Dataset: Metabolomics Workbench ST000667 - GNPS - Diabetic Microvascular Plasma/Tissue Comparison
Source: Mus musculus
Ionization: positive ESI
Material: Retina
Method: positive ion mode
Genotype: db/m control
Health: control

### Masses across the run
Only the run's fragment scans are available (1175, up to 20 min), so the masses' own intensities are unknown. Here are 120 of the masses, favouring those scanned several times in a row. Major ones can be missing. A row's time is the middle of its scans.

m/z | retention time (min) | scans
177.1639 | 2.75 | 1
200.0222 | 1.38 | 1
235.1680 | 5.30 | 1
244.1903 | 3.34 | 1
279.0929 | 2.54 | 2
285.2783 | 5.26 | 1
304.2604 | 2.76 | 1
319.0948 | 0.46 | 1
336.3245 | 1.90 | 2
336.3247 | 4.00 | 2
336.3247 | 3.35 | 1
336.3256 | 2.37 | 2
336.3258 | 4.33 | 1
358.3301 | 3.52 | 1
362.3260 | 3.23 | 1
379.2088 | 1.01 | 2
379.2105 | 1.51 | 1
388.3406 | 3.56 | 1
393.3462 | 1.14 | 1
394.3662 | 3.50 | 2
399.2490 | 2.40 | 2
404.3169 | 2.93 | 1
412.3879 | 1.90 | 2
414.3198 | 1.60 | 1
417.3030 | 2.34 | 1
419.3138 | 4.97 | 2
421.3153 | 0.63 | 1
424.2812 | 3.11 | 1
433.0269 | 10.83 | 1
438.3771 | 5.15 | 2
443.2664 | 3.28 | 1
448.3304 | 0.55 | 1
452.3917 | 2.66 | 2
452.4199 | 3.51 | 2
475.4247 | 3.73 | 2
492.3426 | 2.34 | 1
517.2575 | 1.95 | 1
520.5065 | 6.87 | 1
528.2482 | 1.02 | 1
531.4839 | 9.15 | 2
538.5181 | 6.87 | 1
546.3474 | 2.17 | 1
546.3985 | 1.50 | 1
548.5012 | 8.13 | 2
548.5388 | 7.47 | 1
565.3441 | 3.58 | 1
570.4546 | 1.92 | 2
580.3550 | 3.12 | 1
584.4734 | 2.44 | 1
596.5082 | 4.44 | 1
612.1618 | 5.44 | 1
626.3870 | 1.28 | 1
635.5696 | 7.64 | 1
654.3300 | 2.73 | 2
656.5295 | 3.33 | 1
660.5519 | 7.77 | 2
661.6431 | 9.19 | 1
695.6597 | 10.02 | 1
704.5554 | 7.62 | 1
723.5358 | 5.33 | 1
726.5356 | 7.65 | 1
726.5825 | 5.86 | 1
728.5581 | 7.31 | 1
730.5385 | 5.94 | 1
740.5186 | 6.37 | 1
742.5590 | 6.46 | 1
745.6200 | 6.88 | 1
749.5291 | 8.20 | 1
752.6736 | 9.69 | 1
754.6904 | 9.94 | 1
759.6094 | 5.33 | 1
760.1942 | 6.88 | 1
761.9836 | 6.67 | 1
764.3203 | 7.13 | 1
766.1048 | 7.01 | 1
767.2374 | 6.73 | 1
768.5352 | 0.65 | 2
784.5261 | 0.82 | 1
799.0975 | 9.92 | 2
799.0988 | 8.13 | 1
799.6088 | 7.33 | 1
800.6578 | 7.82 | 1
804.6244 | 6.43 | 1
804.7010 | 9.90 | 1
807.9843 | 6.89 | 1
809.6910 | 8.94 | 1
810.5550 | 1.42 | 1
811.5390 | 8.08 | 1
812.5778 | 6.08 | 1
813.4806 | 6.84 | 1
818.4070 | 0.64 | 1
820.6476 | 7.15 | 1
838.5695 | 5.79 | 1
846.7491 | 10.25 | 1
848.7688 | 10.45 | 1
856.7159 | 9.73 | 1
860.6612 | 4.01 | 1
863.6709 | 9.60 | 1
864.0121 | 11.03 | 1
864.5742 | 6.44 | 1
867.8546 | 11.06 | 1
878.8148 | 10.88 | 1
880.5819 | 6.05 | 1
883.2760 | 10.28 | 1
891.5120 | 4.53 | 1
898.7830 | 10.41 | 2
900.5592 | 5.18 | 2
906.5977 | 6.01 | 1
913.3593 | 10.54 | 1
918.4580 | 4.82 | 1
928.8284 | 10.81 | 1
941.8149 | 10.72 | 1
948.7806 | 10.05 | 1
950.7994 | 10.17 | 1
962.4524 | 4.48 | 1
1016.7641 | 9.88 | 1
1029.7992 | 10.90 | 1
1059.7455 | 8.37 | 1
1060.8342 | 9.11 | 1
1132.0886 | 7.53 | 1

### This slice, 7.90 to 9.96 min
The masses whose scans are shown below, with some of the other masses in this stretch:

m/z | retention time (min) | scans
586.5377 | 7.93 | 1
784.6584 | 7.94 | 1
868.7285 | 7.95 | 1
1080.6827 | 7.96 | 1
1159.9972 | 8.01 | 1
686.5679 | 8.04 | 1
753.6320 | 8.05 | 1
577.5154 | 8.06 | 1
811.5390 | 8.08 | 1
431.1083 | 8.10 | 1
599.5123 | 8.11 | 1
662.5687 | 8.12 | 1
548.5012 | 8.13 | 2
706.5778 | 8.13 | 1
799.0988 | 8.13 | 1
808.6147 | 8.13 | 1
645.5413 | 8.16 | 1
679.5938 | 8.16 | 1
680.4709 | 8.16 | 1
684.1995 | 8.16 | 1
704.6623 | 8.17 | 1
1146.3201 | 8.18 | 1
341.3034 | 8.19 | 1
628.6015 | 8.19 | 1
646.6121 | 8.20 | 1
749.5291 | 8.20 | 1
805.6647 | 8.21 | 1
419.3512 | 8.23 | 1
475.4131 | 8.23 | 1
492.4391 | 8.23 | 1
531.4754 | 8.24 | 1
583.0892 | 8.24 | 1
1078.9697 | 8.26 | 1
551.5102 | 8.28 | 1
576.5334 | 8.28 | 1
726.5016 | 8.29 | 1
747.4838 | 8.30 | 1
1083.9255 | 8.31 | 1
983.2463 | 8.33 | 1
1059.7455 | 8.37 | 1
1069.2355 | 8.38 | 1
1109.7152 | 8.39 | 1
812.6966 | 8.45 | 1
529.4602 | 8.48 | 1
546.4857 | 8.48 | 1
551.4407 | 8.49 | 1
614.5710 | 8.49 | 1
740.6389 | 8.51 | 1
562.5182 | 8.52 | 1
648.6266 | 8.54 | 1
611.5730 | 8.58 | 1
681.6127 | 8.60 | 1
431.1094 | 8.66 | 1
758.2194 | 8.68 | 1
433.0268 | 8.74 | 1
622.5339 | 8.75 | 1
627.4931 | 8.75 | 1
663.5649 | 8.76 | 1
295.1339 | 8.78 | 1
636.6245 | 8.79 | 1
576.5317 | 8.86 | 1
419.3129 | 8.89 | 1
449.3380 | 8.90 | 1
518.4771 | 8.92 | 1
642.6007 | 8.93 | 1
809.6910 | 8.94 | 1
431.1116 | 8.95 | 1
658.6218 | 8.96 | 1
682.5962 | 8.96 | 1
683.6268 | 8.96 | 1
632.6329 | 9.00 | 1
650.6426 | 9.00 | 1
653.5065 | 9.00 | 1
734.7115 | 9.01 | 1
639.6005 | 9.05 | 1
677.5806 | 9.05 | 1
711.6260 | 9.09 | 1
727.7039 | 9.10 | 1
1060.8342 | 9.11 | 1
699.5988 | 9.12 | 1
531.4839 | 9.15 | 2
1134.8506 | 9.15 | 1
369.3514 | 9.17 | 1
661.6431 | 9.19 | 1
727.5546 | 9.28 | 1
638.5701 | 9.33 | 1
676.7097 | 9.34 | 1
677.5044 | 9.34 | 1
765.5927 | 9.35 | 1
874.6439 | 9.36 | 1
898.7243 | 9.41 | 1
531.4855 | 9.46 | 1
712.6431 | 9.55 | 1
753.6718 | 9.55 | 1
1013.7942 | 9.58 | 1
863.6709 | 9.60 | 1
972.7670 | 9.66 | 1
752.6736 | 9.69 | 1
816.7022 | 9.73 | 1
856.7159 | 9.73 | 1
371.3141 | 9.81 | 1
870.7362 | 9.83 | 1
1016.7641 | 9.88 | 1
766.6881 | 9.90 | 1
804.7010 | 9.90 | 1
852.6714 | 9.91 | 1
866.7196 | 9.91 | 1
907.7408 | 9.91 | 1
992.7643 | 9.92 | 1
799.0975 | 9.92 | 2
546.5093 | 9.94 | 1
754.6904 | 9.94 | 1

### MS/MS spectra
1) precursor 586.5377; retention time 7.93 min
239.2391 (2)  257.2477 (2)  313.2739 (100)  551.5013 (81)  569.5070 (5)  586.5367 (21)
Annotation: diacylglycerol; DG 16:0_16:0; C35H68O5; [M+NH4]+. The spectrum gives chain length, not branching or attachment site.

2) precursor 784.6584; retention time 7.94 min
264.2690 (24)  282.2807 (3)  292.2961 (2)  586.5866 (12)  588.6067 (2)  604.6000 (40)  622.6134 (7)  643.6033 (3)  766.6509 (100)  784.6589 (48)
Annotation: Ion C46H90NO8+, likely [M+H]+ of C46H89NO8; structure open. (p = 1.00) Likely class: Sphingolipids.

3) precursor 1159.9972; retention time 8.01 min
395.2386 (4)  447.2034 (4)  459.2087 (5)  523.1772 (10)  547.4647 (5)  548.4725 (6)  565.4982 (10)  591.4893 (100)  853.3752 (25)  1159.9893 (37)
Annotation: Appears at about the same time as scan 1, and together they fit one molecule, C35H68O5, as [M+NH4]+ there and [2M+Na]+ here. So this ion is probably C70H136NaO10+.

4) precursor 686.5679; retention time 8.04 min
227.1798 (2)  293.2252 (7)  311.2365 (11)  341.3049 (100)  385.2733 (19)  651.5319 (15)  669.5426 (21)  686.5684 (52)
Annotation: Lipid: DG 18:0_22:6 (C43H72O5, [M+NH4]+). Double-bond positions are not determined.

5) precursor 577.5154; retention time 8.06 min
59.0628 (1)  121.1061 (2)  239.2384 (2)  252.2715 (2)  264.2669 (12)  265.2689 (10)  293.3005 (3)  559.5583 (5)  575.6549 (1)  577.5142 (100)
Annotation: Ion formula probably C37H69O4+. This ion alone may not settle the call.

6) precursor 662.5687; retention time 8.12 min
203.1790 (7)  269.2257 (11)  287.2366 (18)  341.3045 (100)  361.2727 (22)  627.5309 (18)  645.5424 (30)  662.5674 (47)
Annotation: The fragments point to diacylglycerol: DG 18:0_20:4, C41H72O5, [M+NH4]+. Chain lengths come from the fragments; sn-positions and double-bond positions are open.

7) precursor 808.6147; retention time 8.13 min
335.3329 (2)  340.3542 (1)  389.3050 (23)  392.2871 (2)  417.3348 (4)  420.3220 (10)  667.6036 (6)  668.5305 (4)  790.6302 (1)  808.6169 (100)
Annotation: Ion formula C47H87NO7P+; adduct and structure open. (p = 0.99) Likely class: Glycerophospholipids.

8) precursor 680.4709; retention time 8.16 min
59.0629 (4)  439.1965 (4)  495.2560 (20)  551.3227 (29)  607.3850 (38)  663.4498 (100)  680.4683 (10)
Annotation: Losses from the precursor: NH3 to 663.4498. Formula candidates: C38H66NO9+ 0.33.

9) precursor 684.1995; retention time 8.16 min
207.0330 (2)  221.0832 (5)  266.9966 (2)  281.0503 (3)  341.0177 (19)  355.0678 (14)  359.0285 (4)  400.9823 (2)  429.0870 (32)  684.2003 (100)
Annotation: Reads as siloxane background ion. (p = 0.95)

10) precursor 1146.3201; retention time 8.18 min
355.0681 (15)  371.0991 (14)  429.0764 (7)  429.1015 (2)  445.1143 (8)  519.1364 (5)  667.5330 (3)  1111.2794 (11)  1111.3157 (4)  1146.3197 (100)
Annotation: Reads as siloxane background ion. A better scan would help confirm this. (p = 0.93)

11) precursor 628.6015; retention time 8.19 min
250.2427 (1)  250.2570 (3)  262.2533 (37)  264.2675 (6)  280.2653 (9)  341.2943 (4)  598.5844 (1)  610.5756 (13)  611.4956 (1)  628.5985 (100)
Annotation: Tentatively the lipid Cer 42:3;O2 (C42H79NO3, [M+H-H2O]+). This ion alone may not settle the call. (p = 0.58)

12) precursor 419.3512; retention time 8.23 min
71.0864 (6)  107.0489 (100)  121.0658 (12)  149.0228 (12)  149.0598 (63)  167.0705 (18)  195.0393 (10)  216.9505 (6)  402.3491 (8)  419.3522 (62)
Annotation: Ion formula C27H47O3+; adduct and structure open. (p = 1.00) Likely class: Fatty Acyls. Possibly formed in the source.

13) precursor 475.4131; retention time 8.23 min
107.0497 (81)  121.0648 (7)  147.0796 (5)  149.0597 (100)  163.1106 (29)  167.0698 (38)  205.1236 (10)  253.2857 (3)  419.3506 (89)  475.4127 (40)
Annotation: Losses from the precursor: C4H8 to 419.3506. [M+H]+ of C31H54O3; a weak lead is octadecyl 3-(3-tert-butyl-4-hydroxyphenyl)propanoate, CCCCCCCCCCCCCCCCCCOC(=O)CCc1ccc(O)c(C(C)(C)C)c1 or something close to it. (p = 0.58) Likely class: Fatty Acyls.

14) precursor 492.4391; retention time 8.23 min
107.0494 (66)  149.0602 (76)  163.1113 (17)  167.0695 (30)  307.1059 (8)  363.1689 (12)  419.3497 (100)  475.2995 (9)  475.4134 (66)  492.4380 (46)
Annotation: Elutes with scan 13, and the two masses fit one molecule, C31H54O3, as [M+H]+ there and [M+NH4]+ here. Losses from the precursor: NH3 to 475.4134. [M+NH4]+ of C31H54O3; a weak lead is octadecyl 3-(3-tert-butyl-4-hydroxyphenyl)propanoate, CCCCCCCCCCCCCCCCCCOC(=O)CCc1ccc(O)c(C(C)(C)C)c1 or something close to it. (p = 0.52). Likely class: Fatty Acyls.
Candidates for C31H54O3 [M+NH4]+, with the chance of each: octadecyl 3-(3-tert-butyl-4-hydroxyphenyl)propanoate, CCCCCCCCCCCCCCCCCCOC(=O)CCc1ccc(O)c(C(C)(C)C)c1, p=48%; tetradecyl 3-(3,5-ditert-butyl-4-hydroxyphenyl)propanoate, CCCCCCCCCCCCCCOC(=O)CCc1cc(C(C)(C)C)c(O)c(C(C)(C)C)c1, p=10%; octadecan-2-yl 3-(3-tert-butyl-4-hydroxyphenyl)propanoate, CCCCCCCCCCCCCCCCC(C)OC(=O)CCc1ccc(O)c(C(C)(C)C)c1, p=7%; octadecyl 3-(2-tert-butyl-4-hydroxyphenyl)propanoate, CCCCCCCCCCCCCCCCCCOC(=O)CCc1ccc(O)cc1C(C)(C)C, p=5%; not listed, p=30%

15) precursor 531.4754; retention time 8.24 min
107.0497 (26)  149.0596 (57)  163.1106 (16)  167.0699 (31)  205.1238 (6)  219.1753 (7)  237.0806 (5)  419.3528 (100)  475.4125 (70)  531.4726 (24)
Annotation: Losses from the precursor: C4H8 to 475.4125. Likely Irganox 1076, CCCCCCCCCCCCCCCCCCOC(=O)CCc1cc(C(C)(C)C)c(O)c(C(C)(C)C)c1 or a close isomer (C35H62O3, [M+H]+). (p = 0.77) Likely class: Fatty Acyls.

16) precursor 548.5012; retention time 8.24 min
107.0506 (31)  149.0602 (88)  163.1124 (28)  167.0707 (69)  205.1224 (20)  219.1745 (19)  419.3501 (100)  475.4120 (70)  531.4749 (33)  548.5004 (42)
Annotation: Ion formula C35H66NO3+; adduct and structure open. (p = 1.00) Likely class: Fatty Acyls.

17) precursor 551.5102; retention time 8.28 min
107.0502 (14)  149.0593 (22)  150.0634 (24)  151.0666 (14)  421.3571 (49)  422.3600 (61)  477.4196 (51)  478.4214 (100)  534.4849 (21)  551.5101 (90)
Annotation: Losses from the precursor: NH3 to 534.4849. By mass alone: 107.0502 C7H7O+.

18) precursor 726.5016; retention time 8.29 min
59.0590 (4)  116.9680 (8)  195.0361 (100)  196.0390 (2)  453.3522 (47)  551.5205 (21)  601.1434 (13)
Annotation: Formula candidates: C40H73NO8P+ 0.23.

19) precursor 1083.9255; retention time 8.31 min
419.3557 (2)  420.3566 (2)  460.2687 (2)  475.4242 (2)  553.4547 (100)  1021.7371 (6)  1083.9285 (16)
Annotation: Appears at about the same time as scan 15, and the two masses fit one molecule, C35H62O3, as [M+H]+ there and [2M+Na]+ here. So this ion is probably C70H124NaO6+.

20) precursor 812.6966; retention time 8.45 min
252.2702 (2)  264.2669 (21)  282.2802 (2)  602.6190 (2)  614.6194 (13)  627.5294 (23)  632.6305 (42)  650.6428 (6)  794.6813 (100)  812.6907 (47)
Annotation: Ion C48H94NO8+, likely [M+H]+ of C48H93NO8; structure open. (p = 0.99) Likely class: Sphingolipids.

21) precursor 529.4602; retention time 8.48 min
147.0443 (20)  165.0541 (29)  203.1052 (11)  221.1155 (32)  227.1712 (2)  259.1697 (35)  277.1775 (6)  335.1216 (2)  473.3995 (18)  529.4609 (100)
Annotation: Losses from the precursor: C4H8 to 473.3995. [M+H]+ of C35H60O3; a weak lead is CCCCCCCCCCCCCCCCCCOC(=O)C=Cc1cc(C(C)(C)C)c(O)c(C(C)(C)C)c1 or something close to it. (p = 0.67)

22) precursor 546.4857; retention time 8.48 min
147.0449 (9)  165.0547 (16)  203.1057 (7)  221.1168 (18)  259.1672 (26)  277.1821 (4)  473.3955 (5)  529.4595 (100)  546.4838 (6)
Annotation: Appears at about the same time as scan 21, and together they fit one molecule, C35H60O3, as [M+H]+ there and [M+NH4]+ here. That would make the ion C35H64NO3+.

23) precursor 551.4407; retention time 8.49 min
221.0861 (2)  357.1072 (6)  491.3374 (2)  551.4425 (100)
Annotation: Comes out with scan 21, and the two masses fit one molecule, C35H60O3, as [M+H]+ there and [M+Na]+ here. So this ion is probably C35H60NaO3+.

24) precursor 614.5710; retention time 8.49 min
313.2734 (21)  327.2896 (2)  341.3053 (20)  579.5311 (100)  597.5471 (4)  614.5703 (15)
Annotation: DG 16:0_18:0, C37H72O5, [M+NH4]+; diacylglycerol by its class-specific fragments.

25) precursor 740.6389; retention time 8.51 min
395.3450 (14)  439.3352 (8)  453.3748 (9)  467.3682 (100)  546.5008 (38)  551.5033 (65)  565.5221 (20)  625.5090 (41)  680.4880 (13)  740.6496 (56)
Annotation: Ion formula probably C44H86NO7+. A better scan would help confirm this.

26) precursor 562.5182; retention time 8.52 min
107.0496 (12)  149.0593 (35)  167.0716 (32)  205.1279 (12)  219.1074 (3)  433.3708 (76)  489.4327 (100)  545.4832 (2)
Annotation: Ion C36H68NO3+, likely [M+NH4]+ of C36H64O3; structure open. (p = 0.77). Likely class: Fatty Acyls.
Candidates for C36H64O3 [M+NH4]+, with the chance of each: nonadecyl 3-(3,5-ditert-butyl-4-hydroxyphenyl)propanoate, CCCCCCCCCCCCCCCCCCCOC(=O)CCc1cc(C(C)(C)C)c(O)c(C(C)(C)C)c1 (in silico), p=15%; not listed, p=85%

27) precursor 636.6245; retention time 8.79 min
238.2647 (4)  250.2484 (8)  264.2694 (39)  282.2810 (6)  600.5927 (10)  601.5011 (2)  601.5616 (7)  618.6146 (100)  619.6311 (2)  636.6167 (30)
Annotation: Fragments are those of a ceramide. Mass fits Cer 18:1;O2/23:0, C41H81NO3, as [M+H]+.

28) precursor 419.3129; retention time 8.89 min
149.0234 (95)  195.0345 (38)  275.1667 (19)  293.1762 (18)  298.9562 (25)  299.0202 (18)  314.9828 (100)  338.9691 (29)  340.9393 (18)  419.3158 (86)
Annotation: Ion formula probably C26H43O4+. Much of the strong signal is not assigned to this ion.

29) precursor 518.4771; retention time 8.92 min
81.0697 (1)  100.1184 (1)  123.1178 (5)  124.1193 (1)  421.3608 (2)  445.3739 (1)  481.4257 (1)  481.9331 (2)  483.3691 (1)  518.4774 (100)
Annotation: By mass alone: 123.1178 C9H15+, 81.0697 C6H9+.

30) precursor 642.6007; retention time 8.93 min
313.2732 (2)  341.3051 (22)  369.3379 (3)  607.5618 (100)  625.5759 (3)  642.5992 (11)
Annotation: [M+NH4]+ of DG 18:0_18:0, C39H76O5 (rule-based lipid annotation). Branching and the place of the chain on the backbone are not determined.

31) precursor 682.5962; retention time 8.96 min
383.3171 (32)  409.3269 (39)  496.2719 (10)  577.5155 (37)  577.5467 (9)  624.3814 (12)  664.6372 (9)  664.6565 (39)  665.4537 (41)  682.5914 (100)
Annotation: Not annotated.

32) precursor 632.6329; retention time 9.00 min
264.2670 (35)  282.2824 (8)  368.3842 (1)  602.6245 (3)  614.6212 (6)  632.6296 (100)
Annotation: Ion formula C42H82NO2+; adduct and structure open. (p = 1.00) Likely class: Sphingolipids.

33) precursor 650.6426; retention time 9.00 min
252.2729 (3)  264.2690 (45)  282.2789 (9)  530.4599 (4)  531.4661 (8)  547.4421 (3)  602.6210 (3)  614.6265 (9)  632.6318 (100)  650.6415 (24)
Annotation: Cer 18:1;O2/24:0, C42H83NO3, [M+H]+; ceramide by its class-specific fragments.

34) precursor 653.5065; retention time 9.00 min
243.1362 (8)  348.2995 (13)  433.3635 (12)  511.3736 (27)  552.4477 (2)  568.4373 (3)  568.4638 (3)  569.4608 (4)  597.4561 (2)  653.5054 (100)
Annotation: Formula candidates: C37H69N2O7+ 0.14.

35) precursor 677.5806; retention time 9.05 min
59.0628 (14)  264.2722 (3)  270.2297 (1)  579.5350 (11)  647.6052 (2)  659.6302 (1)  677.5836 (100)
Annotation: Ion formula probably C41H77N2O5+. This ion alone may not settle the call.

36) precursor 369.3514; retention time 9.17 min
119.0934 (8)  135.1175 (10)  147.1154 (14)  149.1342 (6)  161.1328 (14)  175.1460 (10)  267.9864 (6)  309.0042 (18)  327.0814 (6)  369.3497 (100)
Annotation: Ion formula probably C27H45+.

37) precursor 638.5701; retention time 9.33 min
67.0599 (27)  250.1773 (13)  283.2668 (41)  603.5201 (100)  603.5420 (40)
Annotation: Ion formula probably C39H76NO5+.

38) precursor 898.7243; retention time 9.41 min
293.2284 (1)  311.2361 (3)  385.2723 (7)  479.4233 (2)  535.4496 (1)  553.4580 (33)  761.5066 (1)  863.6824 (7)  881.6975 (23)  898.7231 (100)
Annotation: Losses from the precursor: NH3 to 881.6975. Ion formula probably C59H96NO5+.

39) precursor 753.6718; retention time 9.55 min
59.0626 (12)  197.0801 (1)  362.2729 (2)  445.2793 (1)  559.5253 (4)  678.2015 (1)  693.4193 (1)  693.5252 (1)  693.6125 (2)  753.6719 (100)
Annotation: Ion formula probably C45H89N2O6+. This ion alone may not settle the call.

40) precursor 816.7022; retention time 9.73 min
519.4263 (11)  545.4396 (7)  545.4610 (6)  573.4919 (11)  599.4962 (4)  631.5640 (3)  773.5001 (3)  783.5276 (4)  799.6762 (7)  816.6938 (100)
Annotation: Formula only (level 4): ion C51H94NO6+; adduct uncertain.

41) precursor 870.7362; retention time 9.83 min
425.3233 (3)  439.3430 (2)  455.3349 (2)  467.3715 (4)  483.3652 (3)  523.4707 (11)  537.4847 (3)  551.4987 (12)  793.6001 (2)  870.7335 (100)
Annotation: Ion formula probably C55H98NO6+. The selected precursor is its M+2 isotope peak. (p = 0.54)

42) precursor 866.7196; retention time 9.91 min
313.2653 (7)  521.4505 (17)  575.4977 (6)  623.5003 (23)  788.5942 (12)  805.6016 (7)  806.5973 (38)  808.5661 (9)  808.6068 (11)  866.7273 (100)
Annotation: Ion formula C55H96NO6+; adduct and structure open.

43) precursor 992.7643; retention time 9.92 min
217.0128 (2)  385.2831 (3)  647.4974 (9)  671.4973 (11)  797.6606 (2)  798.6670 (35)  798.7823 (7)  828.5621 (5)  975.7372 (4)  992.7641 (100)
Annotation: Ion formula C65H102NO6+; adduct and structure open. (p = 0.92) Likely class: Glycerolipids.

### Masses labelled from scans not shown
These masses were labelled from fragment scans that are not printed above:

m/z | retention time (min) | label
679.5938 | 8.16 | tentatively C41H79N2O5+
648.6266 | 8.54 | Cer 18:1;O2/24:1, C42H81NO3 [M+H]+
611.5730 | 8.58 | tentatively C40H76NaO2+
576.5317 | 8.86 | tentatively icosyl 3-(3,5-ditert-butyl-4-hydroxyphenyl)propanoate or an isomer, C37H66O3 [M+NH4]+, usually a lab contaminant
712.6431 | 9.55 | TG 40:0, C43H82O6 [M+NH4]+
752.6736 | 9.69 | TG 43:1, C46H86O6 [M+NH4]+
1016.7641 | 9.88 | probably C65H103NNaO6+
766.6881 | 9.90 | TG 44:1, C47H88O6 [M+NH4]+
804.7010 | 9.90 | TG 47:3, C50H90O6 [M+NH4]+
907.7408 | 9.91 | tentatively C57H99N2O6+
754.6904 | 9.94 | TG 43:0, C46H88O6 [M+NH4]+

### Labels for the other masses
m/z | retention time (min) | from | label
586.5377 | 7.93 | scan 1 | DG 16:0_16:0, C35H68O5 [M+NH4]+
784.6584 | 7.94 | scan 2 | probably C46H89NO8 [M+H]+
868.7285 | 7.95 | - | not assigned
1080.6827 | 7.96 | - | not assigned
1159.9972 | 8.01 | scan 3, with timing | probably [2M+Na]+ of the molecule that gives 586.5377 (DG 16:0_16:0)
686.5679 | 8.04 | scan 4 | DG 18:0_22:6, C43H72O5 [M+NH4]+
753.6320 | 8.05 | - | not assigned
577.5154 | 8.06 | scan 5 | tentatively C37H69O4+
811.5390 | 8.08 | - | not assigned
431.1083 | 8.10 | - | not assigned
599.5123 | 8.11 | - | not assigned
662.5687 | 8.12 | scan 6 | DG 18:0_20:4, C41H72O5 [M+NH4]+
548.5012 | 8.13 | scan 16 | C35H66NO3+
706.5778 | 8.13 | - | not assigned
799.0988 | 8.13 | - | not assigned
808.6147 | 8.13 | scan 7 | C47H87NO7P+
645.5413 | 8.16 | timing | probably [M+H]+ of the molecule that gives 662.5687 (DG 18:0_20:4)
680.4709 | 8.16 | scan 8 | not assigned
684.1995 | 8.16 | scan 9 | probably a siloxane background ion
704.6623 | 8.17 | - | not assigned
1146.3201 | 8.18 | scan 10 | probably a siloxane background ion
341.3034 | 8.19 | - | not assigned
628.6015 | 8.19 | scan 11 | tentatively Cer 42:3;O2, C42H79NO3 [M+H-H2O]+
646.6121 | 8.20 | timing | probably [M+H]+ of the molecule that gives 628.6015 (tentatively Cer 42:3;O2)
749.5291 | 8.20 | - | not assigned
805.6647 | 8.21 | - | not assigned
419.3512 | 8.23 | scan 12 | C27H47O3+
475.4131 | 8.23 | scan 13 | tentatively octadecyl 3-(3-tert-butyl-4-hydroxyphenyl)propanoate or an isomer, C31H54O3 [M+H]+, usually a lab contaminant
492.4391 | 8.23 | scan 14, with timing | probably [M+NH4]+ of the molecule that gives 475.4131 (C31H54O3), usually a lab contaminant
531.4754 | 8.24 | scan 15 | likely Irganox 1076 or an isomer, C35H62O3 [M+H]+, usually a lab contaminant
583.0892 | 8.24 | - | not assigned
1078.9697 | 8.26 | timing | probably [2M+NH4]+ of the molecule that gives 531.4754 (likely Irganox 1076 or an isomer), usually a lab contaminant
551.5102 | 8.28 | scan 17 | not assigned
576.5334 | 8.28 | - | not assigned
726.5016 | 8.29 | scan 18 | not assigned
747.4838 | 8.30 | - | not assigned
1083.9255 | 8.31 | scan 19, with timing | probably [2M+Na]+ of the molecule that gives 531.4754 (likely Irganox 1076 or an isomer), usually a lab contaminant
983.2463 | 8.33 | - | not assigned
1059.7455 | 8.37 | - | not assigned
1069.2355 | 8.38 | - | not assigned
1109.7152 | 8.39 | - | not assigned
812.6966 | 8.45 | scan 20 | probably C48H93NO8 [M+H]+
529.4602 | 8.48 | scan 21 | tentatively CCCCCCCCCCCCCCCCCCOC(=O)C=Cc1cc(C(C)(C)C)c(O)c(C(C)(C)C)c1 or an isomer, C35H60O3 [M+H]+, usually a lab contaminant
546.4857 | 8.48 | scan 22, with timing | probably [M+NH4]+ of the molecule that gives 529.4602 (C35H60O3), usually a lab contaminant
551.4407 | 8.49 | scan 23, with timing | probably [M+Na]+ of the molecule that gives 529.4602 (C35H60O3), usually a lab contaminant
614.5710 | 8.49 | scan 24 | DG 16:0_18:0, C37H72O5 [M+NH4]+
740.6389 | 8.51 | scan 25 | tentatively C44H86NO7+
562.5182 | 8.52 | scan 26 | probably C36H64O3 [M+NH4]+
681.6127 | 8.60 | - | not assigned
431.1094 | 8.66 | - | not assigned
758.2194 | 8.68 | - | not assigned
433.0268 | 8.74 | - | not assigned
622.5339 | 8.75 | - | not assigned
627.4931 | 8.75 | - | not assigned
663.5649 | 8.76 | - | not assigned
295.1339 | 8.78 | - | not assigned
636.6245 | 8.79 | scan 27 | Cer 18:1;O2/23:0, C41H81NO3 [M+H]+
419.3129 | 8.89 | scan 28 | tentatively C26H43O4+ (the spectrum may be mixed)
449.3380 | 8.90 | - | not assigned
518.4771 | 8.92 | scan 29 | not assigned
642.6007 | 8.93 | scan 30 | DG 18:0_18:0, C39H76O5 [M+NH4]+
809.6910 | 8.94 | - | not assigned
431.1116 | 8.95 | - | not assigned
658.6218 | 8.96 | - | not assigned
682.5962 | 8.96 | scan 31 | not assigned
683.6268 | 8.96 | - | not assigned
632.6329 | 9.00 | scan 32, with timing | probably [M+H-H2O]+ of the molecule that gives 650.6426 (Cer 18:1;O2/24:0)
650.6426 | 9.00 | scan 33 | Cer 18:1;O2/24:0, C42H83NO3 [M+H]+
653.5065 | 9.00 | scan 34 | not assigned
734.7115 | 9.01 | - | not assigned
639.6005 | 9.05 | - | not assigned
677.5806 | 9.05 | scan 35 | tentatively C41H77N2O5+
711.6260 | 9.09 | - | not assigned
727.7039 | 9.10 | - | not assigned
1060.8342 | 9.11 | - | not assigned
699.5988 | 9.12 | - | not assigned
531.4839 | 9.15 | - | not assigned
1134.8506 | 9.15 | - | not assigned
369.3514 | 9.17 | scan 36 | tentatively C27H45+
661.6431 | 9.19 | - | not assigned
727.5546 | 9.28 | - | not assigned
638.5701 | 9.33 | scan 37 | tentatively C39H76NO5+
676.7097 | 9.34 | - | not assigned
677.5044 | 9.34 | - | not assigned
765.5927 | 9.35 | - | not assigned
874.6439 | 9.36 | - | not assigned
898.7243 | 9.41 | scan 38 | tentatively C59H96NO5+
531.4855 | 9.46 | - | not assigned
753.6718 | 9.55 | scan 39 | tentatively C45H89N2O6+
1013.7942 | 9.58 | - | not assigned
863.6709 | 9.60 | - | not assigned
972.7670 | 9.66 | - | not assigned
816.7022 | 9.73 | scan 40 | C51H94NO6+
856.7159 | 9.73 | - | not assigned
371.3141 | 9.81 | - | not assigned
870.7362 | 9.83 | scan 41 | perhaps an isotope peak of C55H98NO6+
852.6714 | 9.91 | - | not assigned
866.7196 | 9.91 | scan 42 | probably C55H96NO6+
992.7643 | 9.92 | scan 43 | C65H102NO6+
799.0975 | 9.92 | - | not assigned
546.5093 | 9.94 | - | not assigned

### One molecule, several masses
- At 7.93 min, 2 masses probably come from one molecule, DG 16:0_16:0 (C35H68O5): 586.5377 [M+NH4]+ and 1159.9972 [2M+Na]+.
- At 8.12 min, 2 masses probably come from one molecule, DG 18:0_20:4 (C41H72O5): 662.5687 [M+NH4]+ and 645.5413 [M+H]+.
- At 8.19 min, 2 masses probably come from one molecule, tentatively Cer 42:3;O2 (C42H79NO3): 628.6015 [M+H-H2O]+ and 646.6121 [M+H]+.
- At 8.23 min, 2 masses probably come from one molecule, tentatively octadecyl 3-(3-tert-butyl-4-hydroxyphenyl)propanoate or an isomer (C31H54O3), usually a lab contaminant: 475.4131 [M+H]+ and 492.4391 [M+NH4]+.
- At 8.24 min, 3 masses probably come from one molecule, likely Irganox 1076 or an isomer (C35H62O3), usually a lab contaminant: 531.4754 [M+H]+, 1083.9255 [2M+Na]+ and 1078.9697 [2M+NH4]+.
- At 8.48 min, 3 masses probably come from one molecule, tentatively CCCCCCCCCCCCCCCCCCOC(=O)C=Cc1cc(C(C)(C)C)c(O)c(C(C)(C)C)c1 or an isomer (C35H60O3), usually a lab contaminant: 529.4602 [M+H]+, 551.4407 [M+Na]+ and 546.4857 [M+NH4]+.
- At 9.00 min, 2 masses probably come from one molecule, Cer 18:1;O2/24:0 (C42H83NO3): 650.6426 [M+H]+ and 632.6329 [M+H-H2O]+.